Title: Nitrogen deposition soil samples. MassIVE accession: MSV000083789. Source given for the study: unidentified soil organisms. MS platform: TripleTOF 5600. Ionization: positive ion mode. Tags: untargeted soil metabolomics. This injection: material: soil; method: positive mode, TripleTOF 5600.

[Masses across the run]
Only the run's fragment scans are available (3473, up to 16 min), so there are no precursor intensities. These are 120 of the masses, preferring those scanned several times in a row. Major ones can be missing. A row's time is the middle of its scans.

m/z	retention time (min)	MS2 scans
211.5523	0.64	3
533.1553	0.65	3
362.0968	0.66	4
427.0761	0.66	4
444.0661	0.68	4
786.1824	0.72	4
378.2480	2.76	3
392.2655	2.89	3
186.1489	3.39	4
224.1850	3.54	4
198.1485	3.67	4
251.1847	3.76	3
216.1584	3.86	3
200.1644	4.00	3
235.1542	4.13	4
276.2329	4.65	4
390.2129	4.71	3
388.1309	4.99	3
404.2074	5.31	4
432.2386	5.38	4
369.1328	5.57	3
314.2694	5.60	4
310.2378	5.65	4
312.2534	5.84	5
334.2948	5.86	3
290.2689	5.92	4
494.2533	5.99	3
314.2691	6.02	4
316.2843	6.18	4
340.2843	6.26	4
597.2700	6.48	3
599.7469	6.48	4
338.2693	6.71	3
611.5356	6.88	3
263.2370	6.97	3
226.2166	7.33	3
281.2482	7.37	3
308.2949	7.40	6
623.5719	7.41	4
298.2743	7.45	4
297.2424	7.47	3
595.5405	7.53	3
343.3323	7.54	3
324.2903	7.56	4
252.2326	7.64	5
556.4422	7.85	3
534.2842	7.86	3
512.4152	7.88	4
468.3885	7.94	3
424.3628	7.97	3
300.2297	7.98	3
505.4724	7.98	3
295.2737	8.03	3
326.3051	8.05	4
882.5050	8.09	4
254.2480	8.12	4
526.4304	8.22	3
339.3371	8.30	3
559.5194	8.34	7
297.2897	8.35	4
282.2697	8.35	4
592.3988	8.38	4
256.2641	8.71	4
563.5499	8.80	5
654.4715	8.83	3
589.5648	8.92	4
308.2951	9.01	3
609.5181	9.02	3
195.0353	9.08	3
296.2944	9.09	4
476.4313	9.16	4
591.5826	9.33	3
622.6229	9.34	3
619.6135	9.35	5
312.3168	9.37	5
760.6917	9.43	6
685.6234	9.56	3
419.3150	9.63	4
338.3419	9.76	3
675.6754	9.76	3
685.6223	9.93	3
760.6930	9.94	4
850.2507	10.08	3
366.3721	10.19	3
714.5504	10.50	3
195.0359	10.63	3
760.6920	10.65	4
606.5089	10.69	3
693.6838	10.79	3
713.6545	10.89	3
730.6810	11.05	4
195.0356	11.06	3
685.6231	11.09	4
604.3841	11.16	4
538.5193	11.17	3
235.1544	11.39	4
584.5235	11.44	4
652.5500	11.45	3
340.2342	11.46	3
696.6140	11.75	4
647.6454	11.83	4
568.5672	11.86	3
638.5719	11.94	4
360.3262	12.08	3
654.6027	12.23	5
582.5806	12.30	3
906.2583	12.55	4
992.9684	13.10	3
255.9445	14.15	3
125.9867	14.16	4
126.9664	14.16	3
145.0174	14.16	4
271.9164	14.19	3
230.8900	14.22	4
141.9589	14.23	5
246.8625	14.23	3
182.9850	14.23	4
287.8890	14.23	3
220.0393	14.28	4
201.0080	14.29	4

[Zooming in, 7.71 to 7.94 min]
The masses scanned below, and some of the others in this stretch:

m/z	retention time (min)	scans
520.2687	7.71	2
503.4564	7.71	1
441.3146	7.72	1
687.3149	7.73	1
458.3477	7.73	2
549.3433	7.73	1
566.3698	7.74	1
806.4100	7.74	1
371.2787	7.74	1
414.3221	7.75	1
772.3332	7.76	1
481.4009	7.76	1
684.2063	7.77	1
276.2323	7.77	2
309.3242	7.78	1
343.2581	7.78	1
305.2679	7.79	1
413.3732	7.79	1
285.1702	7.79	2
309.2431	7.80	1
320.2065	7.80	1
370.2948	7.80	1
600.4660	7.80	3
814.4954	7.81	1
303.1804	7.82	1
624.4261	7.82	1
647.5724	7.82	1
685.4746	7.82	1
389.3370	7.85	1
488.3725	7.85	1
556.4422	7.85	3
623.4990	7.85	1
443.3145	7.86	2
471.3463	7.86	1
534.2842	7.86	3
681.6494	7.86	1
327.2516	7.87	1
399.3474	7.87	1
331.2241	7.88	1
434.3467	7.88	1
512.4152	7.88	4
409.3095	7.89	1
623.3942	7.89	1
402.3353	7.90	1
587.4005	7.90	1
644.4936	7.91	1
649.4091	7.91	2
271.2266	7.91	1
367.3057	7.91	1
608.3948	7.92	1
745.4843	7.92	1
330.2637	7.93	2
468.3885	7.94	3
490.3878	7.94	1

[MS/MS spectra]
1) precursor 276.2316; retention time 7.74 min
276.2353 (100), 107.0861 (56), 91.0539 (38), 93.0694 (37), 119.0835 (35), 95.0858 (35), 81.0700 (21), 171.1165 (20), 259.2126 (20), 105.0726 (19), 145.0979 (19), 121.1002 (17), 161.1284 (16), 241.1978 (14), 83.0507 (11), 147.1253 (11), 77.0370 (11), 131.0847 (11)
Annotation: Candidate ion formulas, none certain: C18H30NO+ 0.65. If C18H30NO+: fragment formulas: 131.0847 C10H11+, 121.1002 C9H13+, 107.0861 C8H11+, 95.0858 C7H11+, 93.0694 C7H9+, 91.0539 C7H7+, 81.0700 C6H9+.

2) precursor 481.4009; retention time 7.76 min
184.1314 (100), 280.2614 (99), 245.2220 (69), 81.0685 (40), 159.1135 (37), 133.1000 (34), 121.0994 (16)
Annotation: Composition C28H53N2O4+; not identified further. This scan alone may not settle the call.

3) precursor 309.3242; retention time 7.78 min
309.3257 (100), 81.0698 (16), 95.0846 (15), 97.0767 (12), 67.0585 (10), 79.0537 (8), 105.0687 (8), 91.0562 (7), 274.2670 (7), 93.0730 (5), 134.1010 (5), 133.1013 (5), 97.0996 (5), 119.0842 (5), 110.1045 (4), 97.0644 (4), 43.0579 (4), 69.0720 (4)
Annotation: Candidate ion formulas, none certain: C20H41N2+ 0.10. Low-mass fragments fit 97.0767 C5H9N2+, 81.0698 C6H9+, 79.0537 C6H7+.

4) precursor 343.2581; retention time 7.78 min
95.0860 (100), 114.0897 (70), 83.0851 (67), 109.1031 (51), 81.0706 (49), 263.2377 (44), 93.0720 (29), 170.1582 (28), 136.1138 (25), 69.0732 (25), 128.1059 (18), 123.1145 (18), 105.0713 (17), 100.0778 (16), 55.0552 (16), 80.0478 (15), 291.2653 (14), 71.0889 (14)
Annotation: Low-mass fragments fit 95.0860 C7H11+, 83.0851 C6H11+, 81.0706 C6H9+, 55.0552 C4H7+.

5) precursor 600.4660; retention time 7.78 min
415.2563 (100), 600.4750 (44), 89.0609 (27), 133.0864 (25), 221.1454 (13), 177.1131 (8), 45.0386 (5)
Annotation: [M+NH4]+ of C30H62O10; a weak lead is Polidocanol, CCCCCCCCCCCCOCCOCCOCCOCCOCCOCCOCCOCCOCCO or something close to it. Likely class: Organooxygen compounds.
Assigned peaks: m/z 600.4750 C30H66NO10+ (precursor); m/z 415.2563 C18H39O10+; m/z 177.1131 C8H17O4+; m/z 133.0864 C6H13O3+

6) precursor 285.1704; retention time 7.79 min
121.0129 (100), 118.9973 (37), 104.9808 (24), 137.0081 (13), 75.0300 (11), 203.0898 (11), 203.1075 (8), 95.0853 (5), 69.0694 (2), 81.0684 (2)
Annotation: Candidate ion formulas, none certain: C15H25O5+ 0.67. The first would be C15H24O5 as [M+H]+. If C15H25O5+: assigned product ions: 203.1075 C13H15O2+, 121.0129 C3H5O5+, 118.9973 C3H3O5+, 104.9808 C2HO5+, 95.0853 C7H11+.

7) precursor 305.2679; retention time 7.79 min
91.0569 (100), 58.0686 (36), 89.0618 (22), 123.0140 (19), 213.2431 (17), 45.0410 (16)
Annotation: Best ion formula, uncertain: C17H37O4+. This ion alone may not settle the call.

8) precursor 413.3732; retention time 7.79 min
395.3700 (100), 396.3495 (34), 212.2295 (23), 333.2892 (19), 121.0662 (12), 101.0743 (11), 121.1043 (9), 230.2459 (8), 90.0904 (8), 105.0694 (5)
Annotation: Best ion formula, uncertain: C24H49N2O3+.

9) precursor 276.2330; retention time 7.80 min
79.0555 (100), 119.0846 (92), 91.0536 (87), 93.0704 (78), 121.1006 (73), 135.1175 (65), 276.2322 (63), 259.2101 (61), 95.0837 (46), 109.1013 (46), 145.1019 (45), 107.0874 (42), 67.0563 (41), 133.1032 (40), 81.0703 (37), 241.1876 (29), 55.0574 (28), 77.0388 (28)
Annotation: Composition C18H30NO+; not identified further.
Assigned peaks: m/z 276.2322 C18H30NO+ (precursor); m/z 145.1019 C11H13+; m/z 135.1175 C10H15+; m/z 121.1006 C9H13+; m/z 119.0846 C9H11+; m/z 109.1013 C8H13+; m/z 93.0704 C7H9+; m/z 91.0536 C7H7+; m/z 81.0703 C6H9+; m/z 77.0388 C6H5+

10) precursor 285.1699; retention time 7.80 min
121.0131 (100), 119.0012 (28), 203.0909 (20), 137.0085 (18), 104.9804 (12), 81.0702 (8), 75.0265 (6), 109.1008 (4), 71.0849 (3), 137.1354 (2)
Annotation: Candidate ion formulas, none certain: C15H25O5+ 0.50. The first would be C15H24O5 as [M+H]+. If C15H25O5+: fragments: 203.0909 C9H15O5+, 121.0131 C3H5O5+, 109.1008 C8H13+, 81.0702 C6H9+.

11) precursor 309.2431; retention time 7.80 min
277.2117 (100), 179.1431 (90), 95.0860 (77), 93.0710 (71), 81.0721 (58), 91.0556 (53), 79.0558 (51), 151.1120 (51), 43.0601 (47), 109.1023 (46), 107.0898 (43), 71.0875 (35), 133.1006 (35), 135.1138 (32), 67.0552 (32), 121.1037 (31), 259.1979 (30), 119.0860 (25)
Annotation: Composition C19H33O3+; not identified further. This scan alone may not settle the call.

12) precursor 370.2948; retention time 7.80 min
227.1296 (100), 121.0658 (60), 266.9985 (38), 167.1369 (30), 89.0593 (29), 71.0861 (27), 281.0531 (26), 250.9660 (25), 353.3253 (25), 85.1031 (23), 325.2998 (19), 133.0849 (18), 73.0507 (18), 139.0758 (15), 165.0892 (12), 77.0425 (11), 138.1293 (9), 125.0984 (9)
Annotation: Composition C21H40NO4+; not identified further.

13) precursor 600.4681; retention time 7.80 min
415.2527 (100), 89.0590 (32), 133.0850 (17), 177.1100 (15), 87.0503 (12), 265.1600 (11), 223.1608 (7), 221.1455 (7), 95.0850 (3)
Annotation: Likely Polidocanol, CCCCCCCCCCCCOCCOCCOCCOCCOCCOCCOCCOCCOCCO or a close isomer (C30H62O10, [M+NH4]+). Likely class: Organooxygen compounds.
Assigned peaks: m/z 415.2527 C18H39O10+; m/z 265.1600 C19H21O+; m/z 133.0850 C6H13O3+; m/z 89.0590 C4H9O2+

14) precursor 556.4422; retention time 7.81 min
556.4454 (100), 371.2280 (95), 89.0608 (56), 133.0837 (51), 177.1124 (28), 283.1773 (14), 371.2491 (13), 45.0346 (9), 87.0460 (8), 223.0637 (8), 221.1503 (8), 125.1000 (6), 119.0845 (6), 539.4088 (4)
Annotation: Likely Octaethylene glycol monododecyl ether, CCCCCCCCCCCCOCCOCCOCCOCCOCCOCCOCCOCCO or a close isomer (C28H58O9, [M+NH4]+). Likely class: Organooxygen compounds.
Assigned peaks: m/z 556.4454 C28H62NO9+ (precursor); m/z 371.2280 C16H35O9+; m/z 283.1773 C15H25NO4+•; m/z 177.1124 C8H17O4+; m/z 119.0845 C9H11+; m/z 89.0608 C4H9O2+; m/z 45.0346 C2H5O+

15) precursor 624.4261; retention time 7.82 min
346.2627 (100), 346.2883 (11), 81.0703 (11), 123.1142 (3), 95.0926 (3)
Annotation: Best ion formula, uncertain: C29H63NNaO11+. This ion alone may not settle the call.

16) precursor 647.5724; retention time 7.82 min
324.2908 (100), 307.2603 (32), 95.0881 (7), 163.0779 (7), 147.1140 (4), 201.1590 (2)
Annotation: Best ion formula, uncertain: C40H75N2O4+.
Assigned peaks: m/z 324.2908 C20H38NO2+; m/z 307.2603 C15H35N2O4+

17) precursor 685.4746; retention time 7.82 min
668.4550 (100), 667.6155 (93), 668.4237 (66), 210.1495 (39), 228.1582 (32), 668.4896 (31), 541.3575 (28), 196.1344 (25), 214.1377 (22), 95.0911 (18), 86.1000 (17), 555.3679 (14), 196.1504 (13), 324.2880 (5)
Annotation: Composition C35H65N4O9+; not identified further.

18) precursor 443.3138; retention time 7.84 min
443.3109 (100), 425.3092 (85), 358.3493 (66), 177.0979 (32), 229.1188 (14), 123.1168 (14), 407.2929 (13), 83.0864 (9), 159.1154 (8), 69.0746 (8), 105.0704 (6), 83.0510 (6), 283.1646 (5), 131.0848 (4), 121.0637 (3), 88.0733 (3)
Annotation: Mass differences fit 2 H2O to 407.2929. Low-mass fragments fit 123.1168 C9H15+, 105.0704 C8H9+, 83.0864 C6H11+.

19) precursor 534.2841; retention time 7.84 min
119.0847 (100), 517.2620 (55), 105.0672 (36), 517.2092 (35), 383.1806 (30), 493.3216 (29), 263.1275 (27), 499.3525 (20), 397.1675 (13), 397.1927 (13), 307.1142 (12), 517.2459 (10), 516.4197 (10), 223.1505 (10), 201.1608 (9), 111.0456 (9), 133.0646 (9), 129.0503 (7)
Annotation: Best ion formula, uncertain: C32H40NO6+. This ion alone may not settle the call.
Assigned peaks: m/z 517.2620 C32H37O6+ (loss of NH3); m/z 397.1675 C23H25O6+; m/z 263.1275 C15H19O4+; m/z 133.0646 C9H9O+; m/z 119.0847 C9H11+

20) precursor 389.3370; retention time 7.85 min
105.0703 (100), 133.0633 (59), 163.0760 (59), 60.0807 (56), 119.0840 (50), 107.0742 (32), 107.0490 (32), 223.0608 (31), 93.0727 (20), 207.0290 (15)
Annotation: Low-mass fragments fit 105.0703 C8H9+, 60.0807 C3H10N+.

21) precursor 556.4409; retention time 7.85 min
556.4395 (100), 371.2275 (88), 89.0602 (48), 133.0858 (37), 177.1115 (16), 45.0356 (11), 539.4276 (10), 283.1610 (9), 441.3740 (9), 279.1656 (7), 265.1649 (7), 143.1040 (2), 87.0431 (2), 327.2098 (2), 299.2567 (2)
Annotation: [M+NH4]+ of C28H58O9; a weak lead is Octaethylene glycol monododecyl ether, CCCCCCCCCCCCOCCOCCOCCOCCOCCOCCOCCOCCO or something close to it.
Assigned peaks: m/z 556.4395 C28H62NO9+ (precursor); m/z 371.2275 C16H35O9+; m/z 265.1649 C12H25O6+; m/z 177.1115 C8H17O4+; m/z 133.0858 C6H13O3+; m/z 89.0602 C4H9O2+

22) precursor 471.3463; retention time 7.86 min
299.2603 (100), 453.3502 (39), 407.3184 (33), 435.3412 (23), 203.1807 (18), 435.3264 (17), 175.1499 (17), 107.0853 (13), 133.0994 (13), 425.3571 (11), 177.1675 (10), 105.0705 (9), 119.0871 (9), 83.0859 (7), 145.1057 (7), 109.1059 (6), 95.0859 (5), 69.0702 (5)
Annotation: Best ion formula, uncertain: C30H47O4+. This scan alone may not settle the call.

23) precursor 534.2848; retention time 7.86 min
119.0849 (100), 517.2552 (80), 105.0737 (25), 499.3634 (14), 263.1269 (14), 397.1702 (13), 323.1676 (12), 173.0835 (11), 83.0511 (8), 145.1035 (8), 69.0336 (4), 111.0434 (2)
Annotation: Best ion formula, uncertain: C32H40NO6+. This ion alone may not settle the call.
Assigned peaks: m/z 517.2552 C32H37O6+ (loss of NH3); m/z 323.1676 C24H21N+•; m/z 263.1269 C15H19O4+; m/z 173.0835 C11H11NO+•; m/z 119.0849 C9H11+

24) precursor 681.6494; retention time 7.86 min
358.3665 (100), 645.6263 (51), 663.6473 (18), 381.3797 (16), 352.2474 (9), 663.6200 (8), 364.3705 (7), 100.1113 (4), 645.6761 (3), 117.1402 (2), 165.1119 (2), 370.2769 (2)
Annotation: Best ion formula, uncertain: C42H85N2O4+.
Assigned peaks: m/z 645.6263 C42H81N2O2+ (loss of 2 H2O); m/z 358.3665 C22H48NO2+
Chance of each structure for C42H84N2O4 [M+H]+: 0.43 CCCCCCC(O)CCCCCCCCCCC(=O)NCCCCCCNC(=O)CCCCCCCCCCC(O)CCCCCC; 0.57 something else

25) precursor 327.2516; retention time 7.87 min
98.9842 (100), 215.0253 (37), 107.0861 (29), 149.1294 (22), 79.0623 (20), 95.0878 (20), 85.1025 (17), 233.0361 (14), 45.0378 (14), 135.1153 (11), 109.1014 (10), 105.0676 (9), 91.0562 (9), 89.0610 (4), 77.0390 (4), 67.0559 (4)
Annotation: Best ion formula, uncertain: C19H35O4+. This spectrum alone may not be enough to confirm it. Much of the strong signal is not assigned to this ion.

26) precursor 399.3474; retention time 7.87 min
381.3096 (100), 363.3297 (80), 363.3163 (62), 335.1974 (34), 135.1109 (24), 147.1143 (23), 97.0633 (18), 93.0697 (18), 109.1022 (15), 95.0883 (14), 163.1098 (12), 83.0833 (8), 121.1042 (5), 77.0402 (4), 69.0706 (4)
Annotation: Best ion formula, uncertain: C24H47O4+. Much of the strong signal is not assigned to this ion.

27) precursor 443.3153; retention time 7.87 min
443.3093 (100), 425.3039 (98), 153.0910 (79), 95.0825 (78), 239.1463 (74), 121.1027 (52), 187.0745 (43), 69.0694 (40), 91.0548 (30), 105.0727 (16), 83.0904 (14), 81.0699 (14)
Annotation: Best ion formula, uncertain: C28H43O4+.
Assigned peaks: m/z 425.3039 C28H41O3+ (loss of H2O); m/z 187.0745 C12H11O2+; m/z 153.0910 C9H13O2+; m/z 91.0548 C7H7+; m/z 81.0699 C6H9+; m/z 69.0694 C5H9+
Chance of each structure for C28H42O4 [M+H]+: 0.14 CC(C)C(C)C=CC(C)C1CCC2C3=CC(=O)C45CC(O)CCC4(C)C3(CCC21C)OO5; 0.03 Eringiacetal B, CC(C)C(C)C=CC(C)C1CCC2(O)OC1(C)CCC1=C2C(=O)C=C2CC(O)CCC21C; 0.83 something else

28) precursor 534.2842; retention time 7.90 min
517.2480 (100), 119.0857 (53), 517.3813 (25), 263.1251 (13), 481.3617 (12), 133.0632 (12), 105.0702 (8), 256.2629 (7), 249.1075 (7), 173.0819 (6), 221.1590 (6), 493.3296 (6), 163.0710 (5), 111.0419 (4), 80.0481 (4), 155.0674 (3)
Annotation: Low-mass fragments fit 119.0857 C9H11+, 105.0702 C8H9+.

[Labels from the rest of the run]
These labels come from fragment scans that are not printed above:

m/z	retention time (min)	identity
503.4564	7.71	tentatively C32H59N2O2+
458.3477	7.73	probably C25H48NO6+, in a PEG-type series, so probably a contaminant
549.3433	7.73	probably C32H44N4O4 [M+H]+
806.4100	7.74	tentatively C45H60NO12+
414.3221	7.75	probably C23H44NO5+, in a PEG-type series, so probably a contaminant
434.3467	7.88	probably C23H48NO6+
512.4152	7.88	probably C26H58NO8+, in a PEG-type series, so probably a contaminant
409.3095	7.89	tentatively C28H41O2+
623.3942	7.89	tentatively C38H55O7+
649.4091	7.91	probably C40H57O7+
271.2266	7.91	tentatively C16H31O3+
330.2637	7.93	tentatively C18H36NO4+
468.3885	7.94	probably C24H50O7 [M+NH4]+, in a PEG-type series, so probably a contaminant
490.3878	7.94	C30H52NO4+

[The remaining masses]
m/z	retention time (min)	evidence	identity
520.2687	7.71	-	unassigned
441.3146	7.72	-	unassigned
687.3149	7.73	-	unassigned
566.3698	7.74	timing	probably [M+NH4]+ of the molecule that gives 549.3433 (C32H44N4O4)
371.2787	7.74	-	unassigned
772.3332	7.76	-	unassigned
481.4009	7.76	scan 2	probably C28H53N2O4+
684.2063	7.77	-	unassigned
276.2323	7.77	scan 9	C18H30NO+
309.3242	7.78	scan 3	unassigned
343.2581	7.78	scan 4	unassigned
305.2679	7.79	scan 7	tentatively C17H37O4+
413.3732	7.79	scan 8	tentatively C24H49N2O3+
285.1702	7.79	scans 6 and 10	unassigned
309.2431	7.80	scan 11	probably C19H33O3+
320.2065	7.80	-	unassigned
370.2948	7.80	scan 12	probably C21H40NO4+, in a PEG-type series, so probably a contaminant
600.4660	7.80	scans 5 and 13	likely Polidocanol or an isomer, C30H62O10 [M+NH4]+, usually a lab contaminant
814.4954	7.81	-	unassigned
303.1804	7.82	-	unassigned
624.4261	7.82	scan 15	tentatively C29H63NNaO11+
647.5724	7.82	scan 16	tentatively C40H75N2O4+
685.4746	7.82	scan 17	probably C35H65N4O9+
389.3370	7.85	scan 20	unassigned
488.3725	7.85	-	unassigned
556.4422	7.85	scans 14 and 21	likely Octaethylene glycol monododecyl ether or an isomer, C28H58O9 [M+NH4]+, usually a lab contaminant
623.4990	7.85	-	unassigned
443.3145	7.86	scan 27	tentatively C28H43O4+
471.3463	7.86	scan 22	tentatively C30H47O4+
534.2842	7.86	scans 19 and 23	tentatively C32H40NO6+
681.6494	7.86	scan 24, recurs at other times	tentatively C42H85N2O4+ (perhaps background, or a peak's tail)
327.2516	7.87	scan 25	tentatively C19H35O4+ (the spectrum may be mixed)
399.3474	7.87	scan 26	tentatively C24H47O4+ (the spectrum may be mixed)
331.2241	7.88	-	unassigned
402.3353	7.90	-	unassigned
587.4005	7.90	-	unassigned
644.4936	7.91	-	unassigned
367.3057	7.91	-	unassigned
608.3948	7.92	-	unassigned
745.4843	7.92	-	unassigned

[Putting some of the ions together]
- At 7.73 min, 2 masses probably come from one molecule, C32H44N4O4: 549.3433 [M+H]+ and 566.3698 [M+NH4]+.